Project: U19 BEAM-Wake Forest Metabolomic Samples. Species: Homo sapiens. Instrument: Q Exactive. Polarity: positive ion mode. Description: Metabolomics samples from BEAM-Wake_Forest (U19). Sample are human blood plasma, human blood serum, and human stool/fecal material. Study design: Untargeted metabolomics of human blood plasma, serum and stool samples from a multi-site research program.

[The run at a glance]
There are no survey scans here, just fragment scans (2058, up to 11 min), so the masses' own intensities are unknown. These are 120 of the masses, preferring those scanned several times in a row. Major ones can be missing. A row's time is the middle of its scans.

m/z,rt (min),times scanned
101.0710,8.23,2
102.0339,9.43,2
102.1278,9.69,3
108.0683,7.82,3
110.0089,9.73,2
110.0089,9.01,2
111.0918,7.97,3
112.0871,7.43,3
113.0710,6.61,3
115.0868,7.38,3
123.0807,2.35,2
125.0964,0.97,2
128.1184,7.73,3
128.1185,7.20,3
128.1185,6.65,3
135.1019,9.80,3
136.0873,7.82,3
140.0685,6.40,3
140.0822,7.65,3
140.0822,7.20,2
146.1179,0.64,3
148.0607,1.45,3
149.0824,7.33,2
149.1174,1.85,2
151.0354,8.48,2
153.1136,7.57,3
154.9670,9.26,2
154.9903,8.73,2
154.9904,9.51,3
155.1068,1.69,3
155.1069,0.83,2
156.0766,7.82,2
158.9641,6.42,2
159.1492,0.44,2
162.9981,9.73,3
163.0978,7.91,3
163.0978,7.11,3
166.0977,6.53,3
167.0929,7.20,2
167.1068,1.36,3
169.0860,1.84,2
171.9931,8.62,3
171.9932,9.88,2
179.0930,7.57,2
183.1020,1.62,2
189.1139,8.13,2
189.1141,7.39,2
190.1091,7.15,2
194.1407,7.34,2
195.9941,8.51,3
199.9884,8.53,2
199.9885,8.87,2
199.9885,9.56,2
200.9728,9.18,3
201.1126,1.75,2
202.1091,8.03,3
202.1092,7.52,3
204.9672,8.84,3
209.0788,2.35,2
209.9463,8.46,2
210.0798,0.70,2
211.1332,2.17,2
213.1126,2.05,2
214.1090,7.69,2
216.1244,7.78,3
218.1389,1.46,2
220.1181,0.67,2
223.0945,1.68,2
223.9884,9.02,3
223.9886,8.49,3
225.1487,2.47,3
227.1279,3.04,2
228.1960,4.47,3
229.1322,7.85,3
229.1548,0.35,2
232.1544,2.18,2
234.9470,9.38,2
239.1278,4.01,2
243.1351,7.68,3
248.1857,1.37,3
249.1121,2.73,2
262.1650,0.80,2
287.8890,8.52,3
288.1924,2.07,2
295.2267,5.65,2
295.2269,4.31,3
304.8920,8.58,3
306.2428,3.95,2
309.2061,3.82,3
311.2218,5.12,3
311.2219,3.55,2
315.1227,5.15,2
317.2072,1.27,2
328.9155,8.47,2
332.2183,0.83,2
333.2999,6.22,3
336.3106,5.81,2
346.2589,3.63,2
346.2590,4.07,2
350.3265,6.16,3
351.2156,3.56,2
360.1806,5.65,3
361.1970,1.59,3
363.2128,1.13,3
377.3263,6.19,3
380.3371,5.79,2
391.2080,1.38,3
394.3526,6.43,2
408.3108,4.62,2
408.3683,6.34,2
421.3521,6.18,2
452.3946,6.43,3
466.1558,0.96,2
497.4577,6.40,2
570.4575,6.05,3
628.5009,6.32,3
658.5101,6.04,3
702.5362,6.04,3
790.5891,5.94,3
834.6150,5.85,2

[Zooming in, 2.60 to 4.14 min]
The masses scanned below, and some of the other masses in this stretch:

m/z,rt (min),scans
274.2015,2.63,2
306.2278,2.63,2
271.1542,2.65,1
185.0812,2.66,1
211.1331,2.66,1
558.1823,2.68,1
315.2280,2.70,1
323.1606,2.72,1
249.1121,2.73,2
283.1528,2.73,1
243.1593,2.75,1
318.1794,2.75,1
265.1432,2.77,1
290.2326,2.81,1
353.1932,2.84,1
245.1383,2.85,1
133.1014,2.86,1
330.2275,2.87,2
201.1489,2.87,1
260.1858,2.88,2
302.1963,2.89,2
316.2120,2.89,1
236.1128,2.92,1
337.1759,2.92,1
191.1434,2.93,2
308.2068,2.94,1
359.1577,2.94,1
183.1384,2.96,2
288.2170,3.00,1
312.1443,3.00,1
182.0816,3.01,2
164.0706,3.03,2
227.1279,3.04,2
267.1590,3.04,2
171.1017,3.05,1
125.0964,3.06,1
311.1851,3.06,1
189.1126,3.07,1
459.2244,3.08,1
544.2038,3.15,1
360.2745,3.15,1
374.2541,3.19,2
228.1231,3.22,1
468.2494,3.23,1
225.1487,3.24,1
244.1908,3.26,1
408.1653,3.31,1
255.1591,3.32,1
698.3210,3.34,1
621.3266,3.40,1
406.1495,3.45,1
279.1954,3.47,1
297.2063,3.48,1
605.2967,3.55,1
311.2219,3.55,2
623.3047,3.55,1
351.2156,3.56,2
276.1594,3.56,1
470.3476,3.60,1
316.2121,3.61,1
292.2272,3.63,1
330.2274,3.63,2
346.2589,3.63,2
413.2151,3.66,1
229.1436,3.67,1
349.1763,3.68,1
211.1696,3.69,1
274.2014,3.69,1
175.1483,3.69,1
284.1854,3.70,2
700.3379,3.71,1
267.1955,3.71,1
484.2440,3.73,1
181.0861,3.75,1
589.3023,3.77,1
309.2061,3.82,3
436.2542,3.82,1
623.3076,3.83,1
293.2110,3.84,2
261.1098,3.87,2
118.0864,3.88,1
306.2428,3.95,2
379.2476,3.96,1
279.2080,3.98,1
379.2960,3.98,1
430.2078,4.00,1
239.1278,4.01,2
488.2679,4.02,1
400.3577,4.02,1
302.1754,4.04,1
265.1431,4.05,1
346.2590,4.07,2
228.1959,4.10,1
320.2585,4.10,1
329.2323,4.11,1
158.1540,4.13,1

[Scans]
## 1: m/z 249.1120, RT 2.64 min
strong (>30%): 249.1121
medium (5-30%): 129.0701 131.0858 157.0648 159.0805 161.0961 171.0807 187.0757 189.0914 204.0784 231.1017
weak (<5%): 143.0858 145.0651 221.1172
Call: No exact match. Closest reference: 1-[3-hydroxy-2-(2-hydroxypropan-2-yl)-2,3-dihydro-1-benzofuran-5-yl]ethanone, CC(=O)c1ccc2c(c1)C(O)C(C(C)(C)O)O2 ([M+H-H2O]+ 219.1016), shifted by +30.0106 (+CH2O). 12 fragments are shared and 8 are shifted. Ion formula C14H17O4+. The link is tentative.
Peak formulas, by exact mass: 249.1121: C14H17O4+ precursor | 231.1017: C14H15O3+ loss of H2O | 204.0784: C12H12O3+• | 189.0914: C12H13O2+ loss of C2H4O2 | 187.0757: C12H11O2+ loss of C2H6O2 | 171.0807: C12H11O+ loss of C2H6O3 | 161.0961: C11H13O+ loss of C3H4O3 | 159.0805: C11H11O+ loss of C3H6O3 | 157.0648: C11H9O+ loss of C3H8O3 | 145.0651: C10H9O+ | 131.0858: C10H11+ | 129.0701: C10H9+

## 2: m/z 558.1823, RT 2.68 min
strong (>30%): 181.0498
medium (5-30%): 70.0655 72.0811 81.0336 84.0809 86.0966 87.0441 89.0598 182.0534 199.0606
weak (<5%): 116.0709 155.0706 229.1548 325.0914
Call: [M+NH4]+ of C24H28O14; a weak lead is COc1cc(C(=O)OCC2OC(OC(=O)c3cc(OC)c(O)c(OC)c3)C(O)C(O)C2O)cc(OC)c1O or something close to it.
Peak formulas, by exact mass: 199.0606: C9H11O5+ | 181.0498: C9H9O4+ | 155.0706: C8H11O3+ | 89.0598: C4H9O2+ | 87.0441: C4H7O2+ | 81.0336: C5H5O+

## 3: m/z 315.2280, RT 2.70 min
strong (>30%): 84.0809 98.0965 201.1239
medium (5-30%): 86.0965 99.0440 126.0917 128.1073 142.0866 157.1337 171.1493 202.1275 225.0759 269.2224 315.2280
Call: Tentative composition C16H31N2O4+.
Peak formulas, by exact mass: 315.2280: C16H31N2O4+ precursor | 269.2224: C15H29N2O2+ loss of CH2O2 | 201.1239: C9H17N2O3+ | 171.1493: C9H19N2O+ | 157.1337: C8H17N2O+ | 142.0866: C7H12NO2+ | 128.1073: C7H14NO+ | 126.0917: C7H12NO+ | 99.0440: C5H7O2+ | 98.0965: C6H12N+ | 86.0965: C5H12N+ | 84.0809: C5H10N+

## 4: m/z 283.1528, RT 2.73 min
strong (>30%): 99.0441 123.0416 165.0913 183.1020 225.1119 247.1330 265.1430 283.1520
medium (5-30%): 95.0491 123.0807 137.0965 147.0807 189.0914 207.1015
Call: Losses from the precursor: H2O to 265.1430, 2 H2O to 247.1330. Fragments with one fitting formula: 137.0965 C9H13O+, 123.0807 C8H11O+, 99.0441 C5H7O2+, 95.0491 C6H7O+.

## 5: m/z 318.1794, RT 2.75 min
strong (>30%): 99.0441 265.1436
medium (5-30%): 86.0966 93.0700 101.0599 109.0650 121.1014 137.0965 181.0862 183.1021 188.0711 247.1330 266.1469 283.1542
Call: Fragments with one fitting formula: 137.0965 C9H13O+, 121.1014 C9H13+, 109.0650 C7H9O+, 101.0599 C5H9O2+, 99.0441 C5H7O2+, 93.0700 C7H9+, 86.0966 C5H12N+.

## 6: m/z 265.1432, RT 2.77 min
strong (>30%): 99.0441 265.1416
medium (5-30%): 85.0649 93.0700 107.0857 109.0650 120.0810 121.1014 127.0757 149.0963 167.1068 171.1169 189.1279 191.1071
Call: Fragments with one fitting formula: 171.1169 C13H15+, 149.0963 C10H13O+, 127.0757 C7H11O2+, 121.1014 C9H13+, 120.0810 C8H10N+, 109.0650 C7H9O+, 107.0857 C8H11+, 99.0441 C5H7O2+, 93.0700 C7H9+, 85.0649 C5H9O+. Commonly read as 120.0810 (phenylalanine immonium), though other structures fit.

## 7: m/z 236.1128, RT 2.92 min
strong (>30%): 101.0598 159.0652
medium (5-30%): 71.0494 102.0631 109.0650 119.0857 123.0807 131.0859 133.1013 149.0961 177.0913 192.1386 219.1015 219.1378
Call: C9H18NO6+; most likely C9H14O6 as [M+NH4]+. No structure assigned.
Peak formulas, by exact mass: 159.0652: C7H11O4+ loss of C2H7NO2 | 123.0807: C8H11O+ | 109.0650: C7H9O+ | 101.0598: C5H9O2+ | 71.0494: C4H7O+
Chance of each structure for C9H14O6 [M+NH4]+: 1,1-diacetyloxypropan-2-yl acetate, CC(=O)OC(C)C(OC(C)=O)OC(C)=O, p=0.13 | triacetin, CC(=O)OCC(COC(C)=O)OC(C)=O, p=0.04 | 1-acetyloxypropan-2-yl 2-acetyloxyacetate, CC(=O)OCC(=O)OC(C)COC(C)=O, p=0.03 | none of these, p=0.80

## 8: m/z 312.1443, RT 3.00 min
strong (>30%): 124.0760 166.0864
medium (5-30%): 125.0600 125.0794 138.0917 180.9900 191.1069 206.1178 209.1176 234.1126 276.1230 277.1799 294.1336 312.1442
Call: The ion is C15H22NO6+.
Peak formulas, by exact mass: 312.1442: C15H22NO6+ precursor | 294.1336: C15H20NO5+ loss of H2O | 276.1230: C15H18NO4+ loss of 2 H2O | 234.1126: C13H16NO3+ loss of C2H6O3 | 209.1176: C12H17O3+ | 206.1178: C12H16NO2+ | 191.1069: C12H15O2+ | 166.0864: C9H12NO2+ | 138.0917: C8H12NO+ | 125.0600: C7H9O2+ | 124.0760: C7H10NO+

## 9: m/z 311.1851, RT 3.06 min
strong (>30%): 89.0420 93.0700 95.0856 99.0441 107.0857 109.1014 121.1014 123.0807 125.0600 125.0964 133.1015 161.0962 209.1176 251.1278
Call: The ion is C17H27O5+.
Peak formulas, by exact mass: 251.1278: C14H19O4+ loss of C3H8O | 209.1176: C12H17O3+ | 161.0962: C11H13O+ | 133.1015: C10H13+ | 125.0964: C8H13O+ | 125.0600: C7H9O2+ | 123.0807: C8H11O+ | 121.1014: C9H13+ | 109.1014: C8H13+ | 107.0857: C8H11+ | 99.0441: C5H7O2+ | 95.0856: C7H11+ | 93.0700: C7H9+

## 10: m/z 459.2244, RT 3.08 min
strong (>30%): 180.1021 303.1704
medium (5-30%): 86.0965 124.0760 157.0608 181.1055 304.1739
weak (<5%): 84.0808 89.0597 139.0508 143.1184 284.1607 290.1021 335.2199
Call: Fragments with one fitting formula: 157.0608 C6H9N2O3+, 124.0760 C7H10NO+, 86.0965 C5H12N+. Formula candidates: C23H31N4O6+, score 0.24.

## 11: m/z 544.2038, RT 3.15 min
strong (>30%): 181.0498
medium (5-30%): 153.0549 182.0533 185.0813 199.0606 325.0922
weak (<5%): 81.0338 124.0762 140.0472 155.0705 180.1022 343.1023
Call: [M+NH4]+ of C24H30O13; a weak lead is COc1cc(C(=O)OCC2OC(Oc3cc(OC)c(OC)c(OC)c3)C(O)C(O)C2O)cc(OC)c1O or something close to it. Likely class: Tannins.
Peak formulas, by exact mass: 325.0922: C15H17O8+ | 199.0606: C9H11O5+ | 185.0813: C9H13O4+ | 181.0498: C9H9O4+ | 155.0705: C8H11O3+ | 153.0549: C8H9O3+
Chance of each structure for C24H30O13 [M+NH4]+: COc1cc(C(=O)OCC2OC(Oc3cc(OC)c(OC)c(OC)c3)C(O)C(O)C2O)cc(OC)c1O, p=0.38 | none of these, p=0.62

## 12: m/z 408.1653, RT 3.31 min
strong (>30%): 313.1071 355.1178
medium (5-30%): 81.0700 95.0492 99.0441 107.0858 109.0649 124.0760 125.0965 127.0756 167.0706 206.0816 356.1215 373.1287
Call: C20H26NO8+; most likely C20H22O8 as [M+NH4]+. No structure assigned.
Peak formulas, by exact mass: 373.1287: C20H21O7+ loss of H2O + NH3 | 355.1178: C20H19O6+ loss of 2 H2O + NH3 | 313.1071: C18H17O5+ | 206.0816: C11H12NO3+ | 167.0706: C9H11O3+ | 127.0756: C7H11O2+ | 125.0965: C8H13O+ | 109.0649: C7H9O+ | 107.0858: C8H11+ | 99.0441: C5H7O2+ | 95.0492: C6H7O+ | 81.0700: C6H9+

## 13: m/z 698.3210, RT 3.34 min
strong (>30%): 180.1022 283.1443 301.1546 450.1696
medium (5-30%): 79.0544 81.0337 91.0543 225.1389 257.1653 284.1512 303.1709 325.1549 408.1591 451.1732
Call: C35H48N5O8S+; most likely C35H47N5O8S as [M+H]+. No structure assigned. Likely class: Tetrapyrroles and derivatives.
Peak formulas, by exact mass: 450.1696: C21H28N3O6S+ | 408.1591: C19H26N3O5S+ | 303.1709: C17H23N2O3+ | 284.1512: C15H18N5O+ | 257.1653: C16H21N2O+ | 180.1022: C10H14NO2+ | 91.0543: C7H7+ | 81.0337: C5H5O+ | 79.0544: C6H7+

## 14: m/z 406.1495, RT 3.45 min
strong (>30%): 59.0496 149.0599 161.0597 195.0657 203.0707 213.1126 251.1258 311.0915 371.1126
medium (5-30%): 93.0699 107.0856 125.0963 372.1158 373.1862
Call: The ion is C20H24NO8+.
Peak formulas, by exact mass: 371.1126: C20H19O7+ loss of H2O + NH3 | 311.0915: C18H15O5+ | 213.1126: C11H17O4+ | 203.0707: C12H11O3+ | 195.0657: C10H11O4+ | 161.0597: C10H9O2+ | 149.0599: C9H9O2+ | 125.0963: C8H13O+ | 107.0856: C8H11+ | 93.0699: C7H9+ | 59.0496: C3H7O+

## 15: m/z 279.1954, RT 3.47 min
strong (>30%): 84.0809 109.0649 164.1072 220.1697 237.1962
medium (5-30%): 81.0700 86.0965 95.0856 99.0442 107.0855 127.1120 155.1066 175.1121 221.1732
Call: Fragments with one fitting formula: 155.1066 C9H15O2+, 127.1120 C8H15O+, 109.0649 C7H9O+, 107.0855 C8H11+, 99.0442 C5H7O2+, 95.0856 C7H11+, 86.0965 C5H12N+, 84.0809 C5H10N+, 81.0700 C6H9+. Commonly read as 86.0965 (leucine or isoleucine immonium), 84.0809 (lysine or pipecolate immonium), though other structures fit.

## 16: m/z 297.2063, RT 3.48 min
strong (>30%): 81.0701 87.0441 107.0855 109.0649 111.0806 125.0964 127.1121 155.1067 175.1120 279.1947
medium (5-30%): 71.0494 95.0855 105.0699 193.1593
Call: Tentative composition C17H29O4+.
Peak formulas, by exact mass: 193.1593: C13H21O+ | 155.1067: C9H15O2+ | 127.1121: C8H15O+ | 125.0964: C8H13O+ | 111.0806: C7H11O+ | 109.0649: C7H9O+ | 107.0855: C8H11+ | 105.0699: C8H9+ | 95.0855: C7H11+ | 87.0441: C4H7O2+ | 81.0701: C6H9+ | 71.0494: C4H7O+

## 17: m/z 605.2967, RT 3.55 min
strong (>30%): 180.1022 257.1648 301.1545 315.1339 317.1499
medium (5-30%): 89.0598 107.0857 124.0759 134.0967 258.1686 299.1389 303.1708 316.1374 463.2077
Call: C33H41N4O7+; most likely C33H40N4O7 as [M+H]+. No structure assigned. Likely class: Tetrapyrroles and derivatives.
Peak formulas, by exact mass: 317.1499: C17H21N2O4+ | 315.1339: C17H19N2O4+ | 303.1708: C17H23N2O3+ | 301.1545: C17H21N2O3+ | 299.1389: C17H19N2O3+ | 257.1648: C16H21N2O+ | 180.1022: C10H14NO2+ | 134.0967: C9H12N+ | 124.0759: C7H10NO+ | 107.0857: C8H11+

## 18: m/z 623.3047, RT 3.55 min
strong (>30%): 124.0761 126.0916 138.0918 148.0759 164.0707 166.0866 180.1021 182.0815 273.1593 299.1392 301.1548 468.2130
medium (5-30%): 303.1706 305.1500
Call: Fragments with one fitting formula: 166.0866 C9H12NO2+, 138.0918 C8H12NO+, 126.0916 C7H12NO+, 124.0761 C7H10NO+.

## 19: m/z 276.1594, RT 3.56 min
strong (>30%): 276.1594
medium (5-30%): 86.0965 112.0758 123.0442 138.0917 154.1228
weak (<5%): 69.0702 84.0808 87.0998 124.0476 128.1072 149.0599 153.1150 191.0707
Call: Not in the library, but it fragments like Piperanine (O=C(C=CCCc1ccc2c(c1)OCO2)N1CCCCC1) offset by -12.0000 = -C. 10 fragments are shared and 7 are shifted. That gives C16H21NO3 ([M+H]+). The scaffold is a hypothesis.
Peak formulas, by exact mass: 276.1594: C16H22NO3+ precursor | 191.0707: C11H11O3+ loss of C5H11N | 154.1228: C9H16NO+ | 149.0599: C9H9O2+ | 138.0917: C8H12NO+ | 128.1072: C7H14NO+ | 123.0442: C7H7O2+ | 112.0758: C6H10NO+ | 86.0965: C5H12N+ | 84.0808: C5H10N+ | 69.0702: C5H9+

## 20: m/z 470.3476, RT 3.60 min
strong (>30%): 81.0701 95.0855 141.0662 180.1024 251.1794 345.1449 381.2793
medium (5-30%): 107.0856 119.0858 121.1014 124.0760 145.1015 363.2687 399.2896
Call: Tentative composition C26H48NO6+. Likely class: Steroids and steroid derivatives.
Peak formulas, by exact mass: 399.2896: C26H39O3+ | 381.2793: C26H37O2+ | 251.1794: C19H23+ | 180.1024: C10H14NO2+ | 145.1015: C11H13+ | 121.1014: C9H13+ | 119.0858: C9H11+ | 107.0856: C8H11+ | 95.0855: C7H11+ | 81.0701: C6H9+

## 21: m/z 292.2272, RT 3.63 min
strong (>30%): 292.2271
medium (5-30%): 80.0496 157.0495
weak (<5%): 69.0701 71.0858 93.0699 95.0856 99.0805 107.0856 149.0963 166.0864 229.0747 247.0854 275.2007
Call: The ion is C18H30NO2+.
Peak formulas, by exact mass: 292.2271: C18H30NO2+ precursor | 275.2007: C18H27O2+ loss of NH3 | 166.0864: C9H12NO2+ | 149.0963: C10H13O+ | 107.0856: C8H11+ | 99.0805: C6H11O+ | 95.0856: C7H11+ | 93.0699: C7H9+ | 80.0496: C5H6N+ | 71.0858: C5H11+ | 69.0701: C5H9+

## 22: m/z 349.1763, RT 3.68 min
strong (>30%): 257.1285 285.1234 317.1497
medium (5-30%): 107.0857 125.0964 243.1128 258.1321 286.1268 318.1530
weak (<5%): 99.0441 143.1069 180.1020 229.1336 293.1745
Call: C18H25N2O5+; most likely C18H24N2O5 as [M+H]+. No structure assigned.
Peak formulas, by exact mass: 317.1497: C17H21N2O4+ loss of CH4O | 285.1234: C16H17N2O3+ | 257.1285: C15H17N2O2+ loss of C3H8O3 | 243.1128: C14H15N2O2+ | 125.0964: C8H13O+ | 107.0857: C8H11+

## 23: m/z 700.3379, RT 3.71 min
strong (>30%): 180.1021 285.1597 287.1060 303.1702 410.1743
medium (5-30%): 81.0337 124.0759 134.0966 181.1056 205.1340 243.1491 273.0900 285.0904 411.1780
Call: C35H50N5O8S+; most likely C35H49N5O8S as [M+H]+. No structure assigned.
Peak formulas, by exact mass: 410.1743: C19H28N3O5S+ | 303.1702: C17H23N2O3+ | 243.1491: C15H19N2O+ | 205.1340: C12H17N2O+ | 180.1021: C10H14NO2+ | 134.0966: C9H12N+ | 124.0759: C7H10NO+ | 81.0337: C5H5O+
Chance of each structure for C35H49N5O8S [M+H]+: CCC1=C(C)C(Cc2[nH]c(Cc3[nH]c(CC4NC(=O)C(C)=C4CC)c(C)c3CCC(=O)O)c(CCC(=O)NCCS(=O)(=O)O)c2C)NC1=O (in silico), p=0.06 | CCC1=C(C)C(Cc2[nH]c(Cc3[nH]c(CC4NC(=O)C(C)=C4CC)c(C)c3CCC(=O)NCCS(=O)(=O)O)c(CCC(=O)O)c2C)NC1=O (in silico), p=0.05 | none of these, p=0.89

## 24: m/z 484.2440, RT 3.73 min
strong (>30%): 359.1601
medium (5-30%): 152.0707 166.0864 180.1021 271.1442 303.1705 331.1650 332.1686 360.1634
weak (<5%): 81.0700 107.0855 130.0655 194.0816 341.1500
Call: C26H34N3O6+; most likely C26H33N3O6 as [M+H]+. No structure assigned. Likely class: Tetrapyrroles and derivatives.
Peak formulas, by exact mass: 359.1601: C19H23N2O5+ | 331.1650: C18H23N2O4+ | 303.1705: C17H23N2O3+ | 271.1442: C16H19N2O2+ | 194.0816: C10H12NO3+ | 180.1021: C10H14NO2+ | 166.0864: C9H12NO2+ | 152.0707: C8H10NO2+

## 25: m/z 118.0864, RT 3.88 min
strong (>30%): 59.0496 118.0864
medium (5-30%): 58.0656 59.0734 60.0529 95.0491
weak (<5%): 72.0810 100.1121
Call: The ion is C5H12NO2+.
Peak formulas, by exact mass: 118.0864: C5H12NO2+ precursor | 72.0810: C4H10N+ loss of CH2O2 | 59.0496: C3H7O+ loss of C2H5NO | 58.0656: C3H8N+ loss of C2H4O2

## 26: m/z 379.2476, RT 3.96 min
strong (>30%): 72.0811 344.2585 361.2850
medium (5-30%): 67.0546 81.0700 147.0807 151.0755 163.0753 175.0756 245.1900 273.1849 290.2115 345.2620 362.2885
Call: The ion is C22H35O5+. This scan alone may not settle the call. Some main peaks are unassigned, so the spectrum may be mixed.

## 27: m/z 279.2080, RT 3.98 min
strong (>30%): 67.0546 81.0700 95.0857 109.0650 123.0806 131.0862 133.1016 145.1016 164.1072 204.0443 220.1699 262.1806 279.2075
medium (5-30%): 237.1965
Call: Tentative composition C16H27N2O2+. This scan alone may not settle the call.
Peak formulas, by exact mass: 279.2075: C16H27N2O2+ precursor | 262.1806: C16H24NO2+ loss of NH3 | 237.1965: C14H25N2O+ loss of C2H2O | 220.1699: C14H22NO+ loss of C2H5NO | 164.1072: C10H14NO+ | 145.1016: C11H13+ | 133.1016: C10H13+ | 131.0862: C10H11+ | 123.0806: C8H11O+ | 109.0650: C7H9O+ | 95.0857: C7H11+ | 81.0700: C6H9+ | 67.0546: C5H7+

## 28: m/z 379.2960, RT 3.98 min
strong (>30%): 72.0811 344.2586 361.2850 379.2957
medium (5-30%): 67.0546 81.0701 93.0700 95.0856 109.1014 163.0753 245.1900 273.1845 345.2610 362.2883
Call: C22H39N2O3+; most likely C22H38N2O3 as [M+H]+. No structure assigned.
Peak formulas, by exact mass: 379.2957: C22H39N2O3+ precursor | 361.2850: C22H37N2O2+ loss of H2O | 344.2586: C22H34NO2+ loss of H2O + NH3 | 245.1900: C17H25O+ | 163.0753: C10H11O2+ | 109.1014: C8H13+ | 95.0856: C7H11+ | 93.0700: C7H9+ | 81.0701: C6H9+ | 72.0811: C4H10N+ | 67.0546: C5H7+

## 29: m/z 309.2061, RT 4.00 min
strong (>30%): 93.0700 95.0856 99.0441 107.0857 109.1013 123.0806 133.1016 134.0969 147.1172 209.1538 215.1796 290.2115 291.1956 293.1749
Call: The ion is C18H29O4+.
Peak formulas, by exact mass: 293.1749: C17H25O4+ loss of CH4 | 291.1956: C18H27O3+ loss of H2O | 215.1796: C16H23+ loss of C2H6O4 | 209.1538: C13H21O2+ | 147.1172: C11H15+ | 133.1016: C10H13+ | 123.0806: C8H11O+ | 109.1013: C8H13+ | 107.0857: C8H11+ | 99.0441: C5H7O2+ | 95.0856: C7H11+ | 93.0700: C7H9+

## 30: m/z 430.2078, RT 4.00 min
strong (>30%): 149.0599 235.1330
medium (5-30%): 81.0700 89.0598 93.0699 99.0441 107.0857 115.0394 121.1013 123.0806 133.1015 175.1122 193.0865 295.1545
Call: C20H32NO9+; most likely C20H28O9 as [M+NH4]+. No structure assigned. Likely class: Benzene and substituted derivatives.
Peak formulas, by exact mass: 295.1545: C16H23O5+ | 235.1330: C14H19O3+ | 193.0865: C11H13O3+ | 175.1122: C12H15O+ | 149.0599: C9H9O2+ | 133.1015: C10H13+ | 123.0806: C8H11O+ | 121.1013: C9H13+ | 115.0394: C5H7O3+ | 107.0857: C8H11+ | 99.0441: C5H7O2+ | 93.0699: C7H9+ | 89.0598: C4H9O2+ | 81.0700: C6H9+

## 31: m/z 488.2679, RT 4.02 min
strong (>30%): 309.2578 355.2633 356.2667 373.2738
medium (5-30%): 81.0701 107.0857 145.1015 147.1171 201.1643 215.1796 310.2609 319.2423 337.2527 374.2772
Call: C24H42NO7S+; most likely C24H38O7S as [M+NH4]+. No structure assigned.

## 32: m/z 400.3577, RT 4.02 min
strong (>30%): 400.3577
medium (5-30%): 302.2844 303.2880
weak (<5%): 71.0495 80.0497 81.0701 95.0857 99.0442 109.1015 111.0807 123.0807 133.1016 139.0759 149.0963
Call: Tentative composition C27H46NO+.
Peak formulas, by exact mass: 400.3577: C27H46NO+ precursor | 302.2844: C21H36N+ loss of C6H10O | 149.0963: C10H13O+ | 133.1016: C10H13+ | 123.0807: C8H11O+ | 111.0807: C7H11O+ | 109.1015: C8H13+ | 95.0857: C7H11+ | 81.0701: C6H9+ | 80.0497: C5H6N+ | 71.0495: C4H7O+
Chance of each structure for C27H45NO [M+H]+: Spirosolane, CC1CCC2(NC1)OC1CC3C4CCC5CCCCC5(C)C4CCC3(C)C1C2C, p=0.06 | CC(C)CCCC(C)C1CCC2C3C(C)CC4NC(=O)C=CC4(C)C3CCC12C, p=0.05 | none of these, p=0.89

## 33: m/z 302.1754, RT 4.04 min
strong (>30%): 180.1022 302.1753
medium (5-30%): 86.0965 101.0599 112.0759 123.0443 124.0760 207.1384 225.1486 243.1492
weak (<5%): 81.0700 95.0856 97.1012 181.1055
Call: C18H24NO3+; most likely C18H23NO3 as [M+H]+. No structure assigned.
Peak formulas, by exact mass: 302.1753: C18H24NO3+ precursor | 225.1486: C13H21O3+ loss of C5H3N | 207.1384: C13H19O2+ loss of C5H5NO | 180.1022: C10H14NO2+ | 124.0760: C7H10NO+ | 123.0443: C7H7O2+ | 112.0759: C6H10NO+ | 101.0599: C5H9O2+ | 97.1012: C7H13+ | 95.0856: C7H11+ | 86.0965: C5H12N+ | 81.0700: C6H9+
Chance of each structure for C18H23NO3 [M+H]+: Cc1cc(C(=O)NC(C)COc2c(C)cccc2C)c(C)o1, p=0.21 | none of these, p=0.79

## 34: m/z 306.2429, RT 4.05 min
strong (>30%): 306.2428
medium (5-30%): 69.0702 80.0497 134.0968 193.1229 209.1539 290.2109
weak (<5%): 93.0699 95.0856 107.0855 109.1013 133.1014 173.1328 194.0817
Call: The ion is C19H32NO2+.
Peak formulas, by exact mass: 306.2428: C19H32NO2+ precursor | 290.2109: C18H28NO2+ loss of CH4 | 209.1539: C13H21O2+ loss of C6H11N | 193.1229: C12H17O2+ | 173.1328: C13H17+ | 134.0968: C9H12N+ | 133.1014: C10H13+ | 109.1013: C8H13+ | 107.0855: C8H11+ | 95.0856: C7H11+ | 93.0699: C7H9+ | 80.0497: C5H6N+ | 69.0702: C5H9+

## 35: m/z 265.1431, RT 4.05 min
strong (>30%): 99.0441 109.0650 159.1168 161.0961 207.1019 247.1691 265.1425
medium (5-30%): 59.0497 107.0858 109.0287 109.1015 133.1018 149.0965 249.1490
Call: Precursor ion composition C15H21O4+; no structure assigned.
Peak formulas, by exact mass: 265.1425: C15H21O4+ precursor | 207.1019: C12H15O3+ loss of C3H6O | 161.0961: C11H13O+ | 159.1168: C12H15+ | 149.0965: C10H13O+ | 133.1018: C10H13+ | 109.1015: C8H13+ | 109.0650: C7H9O+ | 109.0287: C6H5O2+ | 107.0858: C8H11+ | 99.0441: C5H7O2+ | 59.0497: C3H7O+

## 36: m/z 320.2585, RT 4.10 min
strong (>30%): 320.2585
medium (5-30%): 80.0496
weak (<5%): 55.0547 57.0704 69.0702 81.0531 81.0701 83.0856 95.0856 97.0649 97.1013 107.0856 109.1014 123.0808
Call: [M]+ of C20H34NO2; a weak lead is 15-pyridin-1-ium-1-ylpentadecanoic acid, O=C(O)CCCCCCCCCCCCCC[n+]1ccccc1 or something close to it.
Peak formulas, by exact mass: 320.2585: C20H34NO2+ precursor | 107.0856: C8H11+ | 97.1013: C7H13+ | 97.0649: C6H9O+ | 95.0856: C7H11+ | 83.0856: C6H11+ | 81.0701: C6H9+ | 80.0496: C5H6N+ | 69.0702: C5H9+ | 55.0547: C4H7+

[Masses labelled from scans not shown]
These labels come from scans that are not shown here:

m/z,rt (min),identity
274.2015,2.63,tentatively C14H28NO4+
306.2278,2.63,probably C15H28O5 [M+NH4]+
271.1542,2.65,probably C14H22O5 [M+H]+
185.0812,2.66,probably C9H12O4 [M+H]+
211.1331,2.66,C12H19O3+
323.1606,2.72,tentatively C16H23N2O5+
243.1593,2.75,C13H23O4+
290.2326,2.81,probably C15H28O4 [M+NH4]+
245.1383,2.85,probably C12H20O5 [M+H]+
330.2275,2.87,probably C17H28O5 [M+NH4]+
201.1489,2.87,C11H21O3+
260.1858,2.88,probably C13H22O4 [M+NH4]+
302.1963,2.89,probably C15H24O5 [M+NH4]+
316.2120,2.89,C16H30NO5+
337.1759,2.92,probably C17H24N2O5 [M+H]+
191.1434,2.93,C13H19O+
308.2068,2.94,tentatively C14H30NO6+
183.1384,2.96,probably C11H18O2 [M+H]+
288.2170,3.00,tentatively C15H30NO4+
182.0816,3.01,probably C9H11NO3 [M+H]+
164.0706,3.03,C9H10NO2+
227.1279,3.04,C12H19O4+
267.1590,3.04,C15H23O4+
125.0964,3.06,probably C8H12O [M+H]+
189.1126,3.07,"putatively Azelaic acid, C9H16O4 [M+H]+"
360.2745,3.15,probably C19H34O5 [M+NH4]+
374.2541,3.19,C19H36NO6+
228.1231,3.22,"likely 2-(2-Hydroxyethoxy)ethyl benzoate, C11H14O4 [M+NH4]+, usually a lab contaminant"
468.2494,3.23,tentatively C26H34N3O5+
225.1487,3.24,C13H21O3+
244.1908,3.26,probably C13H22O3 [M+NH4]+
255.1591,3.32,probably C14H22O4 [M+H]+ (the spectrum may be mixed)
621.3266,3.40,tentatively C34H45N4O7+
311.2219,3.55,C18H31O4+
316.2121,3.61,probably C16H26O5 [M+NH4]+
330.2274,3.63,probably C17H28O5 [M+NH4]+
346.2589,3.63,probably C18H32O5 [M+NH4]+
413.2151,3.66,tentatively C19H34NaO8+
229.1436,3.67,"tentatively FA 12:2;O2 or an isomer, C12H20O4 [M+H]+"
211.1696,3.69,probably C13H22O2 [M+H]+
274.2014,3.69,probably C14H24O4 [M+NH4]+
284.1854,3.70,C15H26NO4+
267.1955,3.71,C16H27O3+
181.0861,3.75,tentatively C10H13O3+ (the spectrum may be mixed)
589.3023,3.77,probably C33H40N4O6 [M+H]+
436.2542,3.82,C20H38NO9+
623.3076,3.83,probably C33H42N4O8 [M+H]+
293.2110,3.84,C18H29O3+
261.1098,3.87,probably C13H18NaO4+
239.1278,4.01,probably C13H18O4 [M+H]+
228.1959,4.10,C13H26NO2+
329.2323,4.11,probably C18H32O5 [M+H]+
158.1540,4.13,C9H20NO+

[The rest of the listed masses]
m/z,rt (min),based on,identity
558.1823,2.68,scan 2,"tentatively COc1cc(C(=O)OCC2OC(OC(=O)c3cc(OC)c(O)c(OC)c3)C(O)C(O)C2O)cc(OC)c1O or an isomer, C24H28O14 [M+NH4]+"
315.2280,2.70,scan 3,tentatively C16H31N2O4+
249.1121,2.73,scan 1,C14H17O4+
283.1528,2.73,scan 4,not assigned
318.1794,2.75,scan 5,not assigned
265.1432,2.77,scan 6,not assigned
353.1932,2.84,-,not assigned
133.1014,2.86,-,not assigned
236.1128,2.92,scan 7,probably C9H14O6 [M+NH4]+
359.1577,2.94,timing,probably [M+Na]+ of the molecule that gives 337.1759 (C17H24N2O5)
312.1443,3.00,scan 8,C15H22NO6+
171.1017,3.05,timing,probably [M+H-H2O]+ of the molecule that gives 189.1126 (putatively Azelaic acid)
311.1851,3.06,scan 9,C17H27O5+
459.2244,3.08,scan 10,not assigned
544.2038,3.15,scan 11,"tentatively COc1cc(C(=O)OCC2OC(Oc3cc(OC)c(OC)c(OC)c3)C(O)C(O)C2O)cc(OC)c1O or an isomer, C24H30O13 [M+NH4]+"
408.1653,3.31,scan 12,probably C20H22O8 [M+NH4]+
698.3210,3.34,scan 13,probably C35H47N5O8S [M+H]+
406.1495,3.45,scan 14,C20H24NO8+
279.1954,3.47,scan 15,not assigned
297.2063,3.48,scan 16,tentatively C17H29O4+
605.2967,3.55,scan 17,probably C33H40N4O7 [M+H]+
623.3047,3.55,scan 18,not assigned
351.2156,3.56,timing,probably [M+Na]+ of the molecule that gives 346.2589 (C18H32O5)
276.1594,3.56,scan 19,probably C16H21NO3 [M+H]+
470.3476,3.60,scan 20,tentatively C26H48NO6+
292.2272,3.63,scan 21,C18H30NO2+
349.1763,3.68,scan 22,probably C18H24N2O5 [M+H]+
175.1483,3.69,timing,probably [M+H-2H2O]+ of the molecule that gives 211.1696 (C13H22O2)
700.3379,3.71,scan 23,probably C35H49N5O8S [M+H]+
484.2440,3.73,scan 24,probably C26H33N3O6 [M+H]+
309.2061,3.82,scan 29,C18H29O4+
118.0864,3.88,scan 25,C5H12NO2+
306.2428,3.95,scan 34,C19H32NO2+
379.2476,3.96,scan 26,probably C22H35O5+ (the spectrum may be mixed)
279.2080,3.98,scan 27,tentatively C16H27N2O2+
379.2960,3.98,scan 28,probably C22H38N2O3 [M+H]+
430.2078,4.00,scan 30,probably C20H28O9 [M+NH4]+
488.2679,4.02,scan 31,probably C24H38O7S [M+NH4]+
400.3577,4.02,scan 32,tentatively C27H46NO+
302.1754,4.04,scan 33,probably C18H23NO3 [M+H]+
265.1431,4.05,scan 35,C15H21O4+
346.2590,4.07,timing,probably [M+NH4]+ of the molecule that gives 329.2323 (C18H32O5)
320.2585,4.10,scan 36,"tentatively 15-pyridin-1-ium-1-ylpentadecanoic acid or an isomer, C20H34NO2 [M]+"

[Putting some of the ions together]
- At 2.92 min, 2 masses probably come from one molecule, C17H24N2O5: 337.1759 [M+H]+ and 359.1577 [M+Na]+.
- At 3.07 min, 2 masses probably come from one molecule, putatively Azelaic acid (C9H16O4): 189.1126 [M+H]+ and 171.1017 [M+H-H2O]+.
- At 3.63 min, 2 masses probably come from one molecule, C18H32O5: 346.2589 [M+NH4]+ and 351.2156 [M+Na]+.
- At 3.69 min, 2 masses probably come from one molecule, C13H22O2: 211.1696 [M+H]+ and 175.1483 [M+H-2H2O]+.
- At 4.11 min, 2 masses probably come from one molecule, C18H32O5: 329.2323 [M+H]+ and 346.2590 [M+NH4]+.